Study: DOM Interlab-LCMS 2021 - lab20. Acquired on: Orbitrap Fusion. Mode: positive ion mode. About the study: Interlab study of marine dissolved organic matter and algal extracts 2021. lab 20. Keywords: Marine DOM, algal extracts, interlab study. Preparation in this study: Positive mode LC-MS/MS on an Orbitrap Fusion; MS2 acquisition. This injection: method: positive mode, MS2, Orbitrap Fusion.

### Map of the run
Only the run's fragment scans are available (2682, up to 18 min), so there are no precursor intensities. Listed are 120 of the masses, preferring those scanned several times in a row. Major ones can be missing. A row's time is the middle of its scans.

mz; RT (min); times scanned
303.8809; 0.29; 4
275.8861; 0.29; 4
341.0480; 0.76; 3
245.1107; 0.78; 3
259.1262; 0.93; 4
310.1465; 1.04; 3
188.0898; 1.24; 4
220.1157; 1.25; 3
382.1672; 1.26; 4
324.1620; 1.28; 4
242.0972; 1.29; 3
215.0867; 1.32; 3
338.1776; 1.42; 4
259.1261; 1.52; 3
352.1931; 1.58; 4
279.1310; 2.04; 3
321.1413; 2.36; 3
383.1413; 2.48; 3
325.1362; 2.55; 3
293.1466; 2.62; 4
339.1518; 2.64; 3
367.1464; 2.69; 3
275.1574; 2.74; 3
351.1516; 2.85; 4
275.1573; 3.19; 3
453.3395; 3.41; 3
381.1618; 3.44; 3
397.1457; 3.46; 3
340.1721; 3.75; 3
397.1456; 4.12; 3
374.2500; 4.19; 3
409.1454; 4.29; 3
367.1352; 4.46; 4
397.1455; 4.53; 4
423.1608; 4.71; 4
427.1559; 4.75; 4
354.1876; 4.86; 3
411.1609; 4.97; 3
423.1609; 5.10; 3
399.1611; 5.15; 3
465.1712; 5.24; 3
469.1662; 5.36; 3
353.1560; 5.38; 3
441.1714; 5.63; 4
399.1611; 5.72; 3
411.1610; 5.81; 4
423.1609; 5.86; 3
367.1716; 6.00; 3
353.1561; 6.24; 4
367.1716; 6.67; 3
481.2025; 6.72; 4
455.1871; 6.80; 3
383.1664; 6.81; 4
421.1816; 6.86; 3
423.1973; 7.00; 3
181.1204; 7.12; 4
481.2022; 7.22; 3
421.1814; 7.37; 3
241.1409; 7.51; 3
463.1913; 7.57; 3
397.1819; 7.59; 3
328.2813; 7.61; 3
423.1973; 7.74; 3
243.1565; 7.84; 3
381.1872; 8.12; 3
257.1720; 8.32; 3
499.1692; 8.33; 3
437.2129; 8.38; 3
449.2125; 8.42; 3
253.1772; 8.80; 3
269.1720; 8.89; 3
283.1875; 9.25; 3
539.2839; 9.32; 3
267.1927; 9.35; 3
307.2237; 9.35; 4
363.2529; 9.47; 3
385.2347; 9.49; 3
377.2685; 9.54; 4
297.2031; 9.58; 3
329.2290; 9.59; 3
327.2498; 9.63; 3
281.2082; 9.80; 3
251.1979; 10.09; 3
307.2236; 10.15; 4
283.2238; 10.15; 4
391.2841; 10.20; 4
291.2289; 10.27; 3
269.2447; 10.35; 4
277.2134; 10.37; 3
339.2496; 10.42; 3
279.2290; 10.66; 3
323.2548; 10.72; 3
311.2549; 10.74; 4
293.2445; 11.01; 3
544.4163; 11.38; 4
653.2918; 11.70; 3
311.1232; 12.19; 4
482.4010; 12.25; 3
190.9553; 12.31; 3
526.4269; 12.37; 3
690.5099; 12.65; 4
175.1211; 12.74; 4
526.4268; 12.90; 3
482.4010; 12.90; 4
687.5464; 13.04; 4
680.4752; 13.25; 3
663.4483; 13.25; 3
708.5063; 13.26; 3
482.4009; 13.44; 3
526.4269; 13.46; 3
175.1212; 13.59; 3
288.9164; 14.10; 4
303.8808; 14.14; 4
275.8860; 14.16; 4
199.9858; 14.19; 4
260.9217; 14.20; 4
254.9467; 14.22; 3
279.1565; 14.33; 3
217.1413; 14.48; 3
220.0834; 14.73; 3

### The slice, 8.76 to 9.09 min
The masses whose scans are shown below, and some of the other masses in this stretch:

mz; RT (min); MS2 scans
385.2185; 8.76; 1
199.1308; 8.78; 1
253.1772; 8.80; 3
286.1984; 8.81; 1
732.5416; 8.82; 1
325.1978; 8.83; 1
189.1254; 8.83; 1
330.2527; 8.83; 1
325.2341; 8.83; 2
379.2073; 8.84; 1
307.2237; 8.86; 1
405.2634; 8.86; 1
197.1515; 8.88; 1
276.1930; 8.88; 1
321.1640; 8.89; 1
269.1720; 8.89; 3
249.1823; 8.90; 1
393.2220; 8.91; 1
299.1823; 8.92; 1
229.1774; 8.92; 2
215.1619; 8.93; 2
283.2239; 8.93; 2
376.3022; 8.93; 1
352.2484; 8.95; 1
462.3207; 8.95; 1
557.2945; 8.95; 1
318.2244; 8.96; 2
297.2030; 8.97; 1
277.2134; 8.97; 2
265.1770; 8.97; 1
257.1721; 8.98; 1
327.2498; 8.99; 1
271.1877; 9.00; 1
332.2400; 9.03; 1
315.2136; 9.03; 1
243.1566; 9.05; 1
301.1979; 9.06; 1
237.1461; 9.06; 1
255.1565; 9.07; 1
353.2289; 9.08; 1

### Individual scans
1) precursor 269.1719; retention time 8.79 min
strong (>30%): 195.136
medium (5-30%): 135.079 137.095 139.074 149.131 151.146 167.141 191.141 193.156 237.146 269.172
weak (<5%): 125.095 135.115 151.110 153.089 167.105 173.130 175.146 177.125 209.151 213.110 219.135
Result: The ion is C15H25O4+. Possibly formed in the source. (p = 1.00).
Peak formulas, by exact mass:
269.172: precursor
237.146: C14H21O3+
195.136: C12H19O2+
193.156: C13H21O+
191.141: C13H19O+
175.146: C13H19+
167.141: C11H19O+
151.146: C11H19+
149.131: C11H17+
139.074: C8H11O2+
137.095: C9H13O+
135.079: C9H11O+

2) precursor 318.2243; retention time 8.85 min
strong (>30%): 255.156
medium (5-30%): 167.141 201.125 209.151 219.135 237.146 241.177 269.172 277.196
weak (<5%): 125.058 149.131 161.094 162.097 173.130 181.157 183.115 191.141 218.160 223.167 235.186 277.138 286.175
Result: Ion C16H32NO5+, likely [M+NH4]+ of C16H28O5; structure open. (p = 0.95).
Peak formulas, by exact mass:
269.172: C15H25O4+
255.156: C14H23O4+
241.177: C14H25O3+
237.146: C14H21O3+
219.135: C14H19O2+
209.151: C13H21O2+
201.125: C14H17O+
191.141: C13H19O+
173.130: C13H17+
167.141: C11H19O+
Structure candidates for C16H28O5 [M+NH4]+, most likely first:
0.33 dimethyl 3-oxotetradecanedioate, COC(=O)CCCCCCCCCCC(=O)CC(=O)OC
0.67 other

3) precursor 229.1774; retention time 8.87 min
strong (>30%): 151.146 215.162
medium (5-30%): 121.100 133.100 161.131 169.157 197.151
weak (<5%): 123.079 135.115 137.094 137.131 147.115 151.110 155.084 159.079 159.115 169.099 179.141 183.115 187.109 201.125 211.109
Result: Ion C13H25O3+, likely [M+H]+ of C13H24O3; structure open. (p = 0.96).
Peak formulas, by exact mass:
215.162: C12H23O3+
197.151: C12H21O2+
179.141: C12H19O+
169.157: C11H21O+
161.131: C12H17+
151.146: C11H19+
135.115: C10H15+
133.100: C10H13+
121.100: C9H13+

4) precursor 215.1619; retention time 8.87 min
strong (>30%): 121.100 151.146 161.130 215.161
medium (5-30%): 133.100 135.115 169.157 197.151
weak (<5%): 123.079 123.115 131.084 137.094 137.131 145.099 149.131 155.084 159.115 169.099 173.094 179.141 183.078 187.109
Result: The ion is C12H23O3+. (p = 1.00).
Peak formulas, by exact mass:
215.161: precursor
197.151: C12H21O2+
179.141: C12H19O+
169.157: C11H21O+
161.130: C12H17+
151.146: C11H19+
145.099: C11H13+
137.094: C9H13O+
135.115: C10H15+
133.100: C10H13+
121.100: C9H13+

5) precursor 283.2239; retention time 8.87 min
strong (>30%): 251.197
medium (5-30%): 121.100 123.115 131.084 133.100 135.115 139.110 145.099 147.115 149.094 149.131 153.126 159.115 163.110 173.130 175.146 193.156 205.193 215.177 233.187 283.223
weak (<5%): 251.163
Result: Tentatively the lipid FA 16:2;O methyl ester (C17H30O3, [M+H]+). (p = 0.80).
Peak formulas, by exact mass:
283.223: precursor
251.197: C16H27O2+
233.187: C16H25O+
215.177: C16H23+
205.193: C15H25+
193.156: C13H21O+
153.126: C10H17O+
149.131: C11H17+
149.094: C10H13O+
147.115: C11H15+
145.099: C11H13+
139.110: C9H15O+
135.115: C10H15+
133.100: C10H13+
131.084: C10H11+
123.115: C9H15+
121.100: C9H13+

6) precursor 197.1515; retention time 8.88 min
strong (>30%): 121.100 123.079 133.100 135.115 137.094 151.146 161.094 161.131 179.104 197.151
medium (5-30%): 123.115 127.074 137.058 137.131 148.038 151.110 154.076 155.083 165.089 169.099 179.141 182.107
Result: The ion is C12H21O2+. (p = 1.00).
Peak formulas, by exact mass:
197.151: precursor
179.141: C12H19O+
161.131: C12H17+
151.146: C11H19+
151.110: C10H15O+
137.131: C10H17+
137.094: C9H13O+
135.115: C10H15+
133.100: C10H13+
127.074: C7H11O2+
123.115: C9H15+
123.079: C8H11O+
121.100: C9H13+

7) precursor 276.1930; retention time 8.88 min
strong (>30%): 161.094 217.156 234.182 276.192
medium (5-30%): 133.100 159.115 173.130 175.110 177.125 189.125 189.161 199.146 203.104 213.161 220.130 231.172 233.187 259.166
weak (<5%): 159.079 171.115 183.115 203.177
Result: The ion is C17H26NO2+. (p = 0.98).
Peak formulas, by exact mass:
276.192: precursor
259.166: C17H23O2+
234.182: C15H24NO+
233.187: C16H25O+
231.172: C16H23O+
220.130: C13H18NO2+
217.156: C15H21O+
213.161: C16H21+
203.177: C15H23+
203.104: C13H15O2+
199.146: C15H19+
189.161: C14H21+
189.125: C13H17O+
177.125: C12H17O+
175.110: C12H15O+
173.130: C13H17+
171.115: C13H15+
161.094: C11H13O+
159.115: C12H15+
159.079: C11H11O+
133.100: C10H13+

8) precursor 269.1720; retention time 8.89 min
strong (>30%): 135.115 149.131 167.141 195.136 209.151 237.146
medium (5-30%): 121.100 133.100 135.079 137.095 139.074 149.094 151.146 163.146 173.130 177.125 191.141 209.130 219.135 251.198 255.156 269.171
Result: The ion is C15H25O4+. Possibly formed in the source. (p = 1.00).
Peak formulas, by exact mass:
269.171: precursor
255.156: C14H23O4+
237.146: C14H21O3+
219.135: C14H19O2+
209.151: C13H21O2+
195.136: C12H19O2+
191.141: C13H19O+
177.125: C12H17O+
173.130: C13H17+
167.141: C11H19O+
163.146: C12H19+
151.146: C11H19+
149.131: C11H17+
149.094: C10H13O+
139.074: C8H11O2+
137.095: C9H13O+
135.115: C10H15+
135.079: C9H11O+
133.100: C10H13+
121.100: C9H13+

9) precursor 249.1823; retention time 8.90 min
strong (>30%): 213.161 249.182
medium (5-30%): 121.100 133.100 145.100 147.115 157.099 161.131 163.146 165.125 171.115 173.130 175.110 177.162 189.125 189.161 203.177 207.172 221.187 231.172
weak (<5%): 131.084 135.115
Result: The ion is C16H25O2+. (p = 1.00).
Peak formulas, by exact mass:
249.182: precursor
231.172: C16H23O+
221.187: C15H25O+
213.161: C16H21+
207.172: C14H23O+
203.177: C15H23+
189.161: C14H21+
189.125: C13H17O+
177.162: C13H21+
175.110: C12H15O+
173.130: C13H17+
171.115: C13H15+
165.125: C11H17O+
163.146: C12H19+
161.131: C12H17+
147.115: C11H15+
145.100: C11H13+
135.115: C10H15+
133.100: C10H13+
131.084: C10H11+
121.100: C9H13+

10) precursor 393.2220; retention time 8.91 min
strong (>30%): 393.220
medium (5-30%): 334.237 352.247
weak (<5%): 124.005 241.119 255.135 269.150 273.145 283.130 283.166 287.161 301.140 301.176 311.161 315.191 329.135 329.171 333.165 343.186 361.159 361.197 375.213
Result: Precursor loses CH4O to 361.197.

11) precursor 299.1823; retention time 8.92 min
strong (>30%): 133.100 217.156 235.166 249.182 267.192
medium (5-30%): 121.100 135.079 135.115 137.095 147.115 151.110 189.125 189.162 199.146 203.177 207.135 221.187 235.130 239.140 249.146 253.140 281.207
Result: The ion is C16H27O5+. (p = 1.00).
Peak formulas, by exact mass:
253.140: C14H21O4+
249.146: C15H21O3+
235.166: C15H23O2+
235.130: C14H19O3+
221.187: C15H25O+
217.156: C15H21O+
207.135: C13H19O2+
203.177: C15H23+
199.146: C15H19+
189.162: C14H21+
189.125: C13H17O+
151.110: C10H15O+
147.115: C11H15+
137.095: C9H13O+
135.115: C10H15+
135.079: C9H11O+
133.100: C10H13+
121.100: C9H13+
Structure candidates for C16H26O5 [M+H]+, most likely first:
0.29 Artemether, COC1OC2OC3(C)CCC4C(C)CCC(C1C)C24OO3
0.06 3-O-formyl inonotic acid A, CC(=CCCC(C)C(=O)O)C1CCC(C)(O)C(OC=O)C1
0.05 COC1OC2OC3(C)OC24C(CC3O)C(C)CCC4C1C
0.04 CCOC1OC(=O)C(C)C2CCC(C)C3CCCOOC132
0.56 other

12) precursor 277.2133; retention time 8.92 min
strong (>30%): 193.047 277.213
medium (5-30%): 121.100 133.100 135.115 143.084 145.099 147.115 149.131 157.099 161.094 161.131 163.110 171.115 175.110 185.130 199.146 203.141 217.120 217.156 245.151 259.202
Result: The ion is C18H29O2+. (p = 1.00).
Peak formulas, by exact mass:
277.213: precursor
259.202: C18H27O+
217.156: C15H21O+
203.141: C14H19O+
199.146: C15H19+
175.110: C12H15O+
163.110: C11H15O+
161.131: C12H17+
161.094: C11H13O+
149.131: C11H17+
147.115: C11H15+
145.099: C11H13+
143.084: C11H11+
135.115: C10H15+
133.100: C10H13+
121.100: C9H13+

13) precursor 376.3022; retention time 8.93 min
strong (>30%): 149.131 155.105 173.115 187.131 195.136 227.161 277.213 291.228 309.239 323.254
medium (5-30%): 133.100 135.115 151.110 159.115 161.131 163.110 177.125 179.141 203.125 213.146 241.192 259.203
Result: Ion C20H42NO5+, likely [M+NH4]+ of C20H38O5; structure open. (p = 0.86).
Peak formulas, by exact mass:
323.254: C20H35O3+
309.239: C19H33O3+
291.228: C19H31O2+
277.213: C18H29O2+
259.203: C18H27O+
203.125: C10H19O4+
195.136: C12H19O2+
187.131: C10H19O3+
179.141: C12H19O+
177.125: C12H17O+
173.115: C9H17O3+
163.110: C11H15O+
161.131: C12H17+
159.115: C12H15+
155.105: C9H15O2+
151.110: C10H15O+
149.131: C11H17+
135.115: C10H15+
133.100: C10H13+

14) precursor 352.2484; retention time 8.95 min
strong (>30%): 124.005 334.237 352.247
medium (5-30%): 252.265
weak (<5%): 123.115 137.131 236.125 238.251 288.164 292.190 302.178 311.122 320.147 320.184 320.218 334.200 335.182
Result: The ion is C17H38NO4S+. (p = 0.99). Class: Organic sulfonic acids and derivatives.
Peak formulas, by exact mass:
352.247: precursor
334.237: C17H36NO3S+
252.265: C17H34N+
124.005: C2H6NO3S+

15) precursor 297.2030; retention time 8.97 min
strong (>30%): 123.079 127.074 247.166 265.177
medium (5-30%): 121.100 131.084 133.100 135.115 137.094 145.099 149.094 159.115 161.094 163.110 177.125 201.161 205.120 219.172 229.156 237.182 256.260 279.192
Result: The ion is C17H29O4+. (p = 0.96).
Peak formulas, by exact mass:
279.192: C17H27O3+
265.177: C16H25O3+
247.166: C16H23O2+
237.182: C15H25O2+
229.156: C16H21O+
219.172: C15H23O+
201.161: C15H21+
177.125: C12H17O+
163.110: C11H15O+
161.094: C11H13O+
159.115: C12H15+
149.094: C10H13O+
145.099: C11H13+
137.094: C9H13O+
135.115: C10H15+
133.100: C10H13+
131.084: C10H11+
127.074: C7H11O2+
123.079: C8H11O+
121.100: C9H13+

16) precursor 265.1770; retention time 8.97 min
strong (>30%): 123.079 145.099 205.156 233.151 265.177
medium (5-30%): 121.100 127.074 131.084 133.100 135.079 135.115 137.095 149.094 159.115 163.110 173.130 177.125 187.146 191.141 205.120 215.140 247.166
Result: The ion is C16H25O3+. (p = 1.00).
Peak formulas, by exact mass:
265.177: precursor
247.166: C16H23O2+
233.151: C15H21O2+
215.140: C15H19O+
205.156: C14H21O+
205.120: C13H17O2+
191.141: C13H19O+
187.146: C14H19+
177.125: C12H17O+
173.130: C13H17+
163.110: C11H15O+
159.115: C12H15+
149.094: C10H13O+
145.099: C11H13+
137.095: C9H13O+
135.115: C10H15+
135.079: C9H11O+
133.100: C10H13+
131.084: C10H11+
127.074: C7H11O2+
123.079: C8H11O+
121.100: C9H13+

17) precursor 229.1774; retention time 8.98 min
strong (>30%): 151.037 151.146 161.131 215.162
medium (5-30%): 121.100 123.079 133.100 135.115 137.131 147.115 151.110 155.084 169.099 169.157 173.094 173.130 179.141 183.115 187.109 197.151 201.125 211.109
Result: Ion C13H25O3+, likely [M+H]+ of C13H24O3; structure open. (p = 0.96).
Peak formulas, by exact mass:
215.162: C12H23O3+
197.151: C12H21O2+
179.141: C12H19O+
169.157: C11H21O+
161.131: C12H17+
151.146: C11H19+
151.110: C10H15O+
147.115: C11H15+
137.131: C10H17+
135.115: C10H15+
133.100: C10H13+
123.079: C8H11O+
121.100: C9H13+

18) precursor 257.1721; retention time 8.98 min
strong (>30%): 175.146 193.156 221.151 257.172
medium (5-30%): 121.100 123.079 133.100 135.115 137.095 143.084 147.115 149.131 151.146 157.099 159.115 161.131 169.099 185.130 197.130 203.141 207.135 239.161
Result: The ion is C14H25O4+. (p = 1.00).
Peak formulas, by exact mass:
257.172: precursor
239.161: C14H23O3+
221.151: C14H21O2+
207.135: C13H19O2+
203.141: C14H19O+
193.156: C13H21O+
185.130: C14H17+
175.146: C13H19+
169.099: C13H13+
161.131: C12H17+
159.115: C12H15+
157.099: C12H13+
151.146: C11H19+
149.131: C11H17+
147.115: C11H15+
143.084: C11H11+
137.095: C9H13O+
135.115: C10H15+
133.100: C10H13+
123.079: C8H11O+
121.100: C9H13+

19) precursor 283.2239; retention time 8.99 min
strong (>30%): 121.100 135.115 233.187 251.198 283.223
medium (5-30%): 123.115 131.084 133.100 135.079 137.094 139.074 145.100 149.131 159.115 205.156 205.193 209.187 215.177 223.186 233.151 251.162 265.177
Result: The ion is C17H31O3+. (p = 1.00).
Peak formulas, by exact mass:
283.223: precursor
251.198: C16H27O2+
233.187: C16H25O+
215.177: C16H23+
209.187: C14H25O+
205.193: C15H25+
205.156: C14H21O+
149.131: C11H17+
145.100: C11H13+
139.074: C8H11O2+
137.094: C9H13O+
135.115: C10H15+
135.079: C9H11O+
133.100: C10H13+
131.084: C10H11+
123.115: C9H15+
121.100: C9H13+

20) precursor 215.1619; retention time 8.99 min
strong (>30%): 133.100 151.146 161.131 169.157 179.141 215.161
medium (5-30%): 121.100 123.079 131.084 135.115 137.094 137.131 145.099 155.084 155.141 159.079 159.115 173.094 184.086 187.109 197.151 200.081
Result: The ion is C12H23O3+. (p = 1.00).
Peak formulas, by exact mass:
215.161: precursor
197.151: C12H21O2+
179.141: C12H19O+
169.157: C11H21O+
161.131: C12H17+
155.141: C10H19O+
151.146: C11H19+
145.099: C11H13+
137.131: C10H17+
137.094: C9H13O+
135.115: C10H15+
133.100: C10H13+
131.084: C10H11+
121.100: C9H13+

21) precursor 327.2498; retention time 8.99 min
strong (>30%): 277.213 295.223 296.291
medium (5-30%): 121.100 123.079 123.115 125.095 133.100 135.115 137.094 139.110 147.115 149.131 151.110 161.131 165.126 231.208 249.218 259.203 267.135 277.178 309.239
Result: Ion C19H35O4+, likely [M+H]+ of C19H34O4; structure open. (p = 0.95).
Peak formulas, by exact mass:
309.239: C19H33O3+
295.223: C18H31O3+
277.213: C18H29O2+
259.203: C18H27O+
249.218: C17H29O+
231.208: C17H27+
165.126: C11H17O+
161.131: C12H17+
151.110: C10H15O+
149.131: C11H17+
147.115: C11H15+
139.110: C9H15O+
137.094: C9H13O+
135.115: C10H15+
133.100: C10H13+
125.095: C8H13O+
123.115: C9H15+
123.079: C8H11O+
121.100: C9H13+

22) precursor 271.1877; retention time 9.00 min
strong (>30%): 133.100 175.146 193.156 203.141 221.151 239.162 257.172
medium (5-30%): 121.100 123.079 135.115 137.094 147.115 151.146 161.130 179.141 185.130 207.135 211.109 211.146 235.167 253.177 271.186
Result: Ion C15H27O4+, likely [M+H]+ of C15H26O4; structure open. (p = 0.97).
Peak formulas, by exact mass:
271.186: precursor
257.172: C14H25O4+
253.177: C15H25O3+
239.162: C14H23O3+
235.167: C15H23O2+
221.151: C14H21O2+
207.135: C13H19O2+
203.141: C14H19O+
193.156: C13H21O+
185.130: C14H17+
179.141: C12H19O+
175.146: C13H19+
161.130: C12H17+
151.146: C11H19+
147.115: C11H15+
137.094: C9H13O+
135.115: C10H15+
133.100: C10H13+
123.079: C8H11O+
121.100: C9H13+

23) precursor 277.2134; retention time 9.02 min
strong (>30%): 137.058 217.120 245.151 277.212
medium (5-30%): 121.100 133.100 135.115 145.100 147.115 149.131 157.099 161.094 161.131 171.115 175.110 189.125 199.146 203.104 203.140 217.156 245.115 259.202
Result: The ion is C18H29O2+. (p = 0.95).
Peak formulas, by exact mass:
277.212: precursor
259.202: C18H27O+
217.156: C15H21O+
203.140: C14H19O+
199.146: C15H19+
189.125: C13H17O+
175.110: C12H15O+
161.131: C12H17+
161.094: C11H13O+
149.131: C11H17+
147.115: C11H15+
145.100: C11H13+
137.058: C8H9O2+
135.115: C10H15+
133.100: C10H13+
121.100: C9H13+

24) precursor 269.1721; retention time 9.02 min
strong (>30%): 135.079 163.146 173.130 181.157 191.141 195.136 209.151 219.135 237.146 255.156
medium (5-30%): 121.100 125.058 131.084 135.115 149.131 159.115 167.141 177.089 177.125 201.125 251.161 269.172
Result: The ion is C15H25O4+. Possibly formed in the source. (p = 1.00).
Peak formulas, by exact mass:
269.172: precursor
255.156: C14H23O4+
251.161: C15H23O3+
237.146: C14H21O3+
219.135: C14H19O2+
209.151: C13H21O2+
201.125: C14H17O+
195.136: C12H19O2+
191.141: C13H19O+
181.157: C12H21O+
177.125: C12H17O+
173.130: C13H17+
167.141: C11H19O+
163.146: C12H19+
159.115: C12H15+
149.131: C11H17+
135.115: C10H15+
135.079: C9H11O+
131.084: C10H11+
125.058: C7H9O2+
121.100: C9H13+

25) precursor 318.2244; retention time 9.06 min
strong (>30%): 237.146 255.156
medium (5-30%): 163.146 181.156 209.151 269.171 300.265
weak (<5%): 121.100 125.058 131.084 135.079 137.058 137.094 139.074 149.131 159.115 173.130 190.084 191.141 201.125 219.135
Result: Ion C16H32NO5+, likely [M+NH4]+ of C16H28O5; structure open. (p = 0.93).
Peak formulas, by exact mass:
269.171: C15H25O4+
255.156: C14H23O4+
237.146: C14H21O3+
219.135: C14H19O2+
209.151: C13H21O2+
181.156: C12H21O+
173.130: C13H17+
163.146: C12H19+
Structure candidates for C16H28O5 [M+NH4]+, most likely first:
0.33 dimethyl 3-oxotetradecanedioate, COC(=O)CCCCCCCCCCC(=O)CC(=O)OC
0.67 other

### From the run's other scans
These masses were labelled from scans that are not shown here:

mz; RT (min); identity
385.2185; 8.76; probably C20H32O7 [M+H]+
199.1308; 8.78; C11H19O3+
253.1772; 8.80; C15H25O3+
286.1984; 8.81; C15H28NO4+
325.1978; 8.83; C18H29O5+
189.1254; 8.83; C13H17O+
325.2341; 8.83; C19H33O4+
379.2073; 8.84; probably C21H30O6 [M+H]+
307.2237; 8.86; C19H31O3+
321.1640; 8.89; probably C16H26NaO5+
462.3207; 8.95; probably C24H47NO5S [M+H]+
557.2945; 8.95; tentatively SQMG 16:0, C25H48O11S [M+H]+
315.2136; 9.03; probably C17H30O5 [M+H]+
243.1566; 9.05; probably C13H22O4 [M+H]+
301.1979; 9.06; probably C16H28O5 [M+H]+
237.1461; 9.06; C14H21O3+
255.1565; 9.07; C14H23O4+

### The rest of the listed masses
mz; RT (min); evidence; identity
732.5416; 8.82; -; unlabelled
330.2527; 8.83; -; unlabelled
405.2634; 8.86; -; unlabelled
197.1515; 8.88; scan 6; C12H21O2+
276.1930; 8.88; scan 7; C17H26NO2+
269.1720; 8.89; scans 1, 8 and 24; C15H25O4+
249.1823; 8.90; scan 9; C16H25O2+
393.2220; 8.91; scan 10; unlabelled
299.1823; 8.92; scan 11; C16H27O5+
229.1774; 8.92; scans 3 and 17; probably C13H24O3 [M+H]+
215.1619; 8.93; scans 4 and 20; C12H23O3+
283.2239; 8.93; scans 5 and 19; tentatively FA 16:2;O methyl ester, C17H30O3 [M+H]+
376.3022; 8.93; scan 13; probably C20H38O5 [M+NH4]+
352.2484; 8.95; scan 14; C17H38NO4S+
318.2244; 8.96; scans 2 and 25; probably C16H28O5 [M+NH4]+
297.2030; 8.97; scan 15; C17H29O4+
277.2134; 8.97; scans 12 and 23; C18H29O2+
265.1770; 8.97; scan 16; C16H25O3+
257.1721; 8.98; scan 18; C14H25O4+
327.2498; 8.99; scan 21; probably C19H34O4 [M+H]+
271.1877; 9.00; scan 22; probably C15H26O4 [M+H]+
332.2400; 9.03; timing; probably [M+NH4]+ of the molecule that gives 315.2136 (C17H30O5)
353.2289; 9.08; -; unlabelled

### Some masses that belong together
- At 9.03 min, 2 masses probably come from one molecule, C17H30O5: 315.2136 [M+H]+ and 332.2400 [M+NH4]+.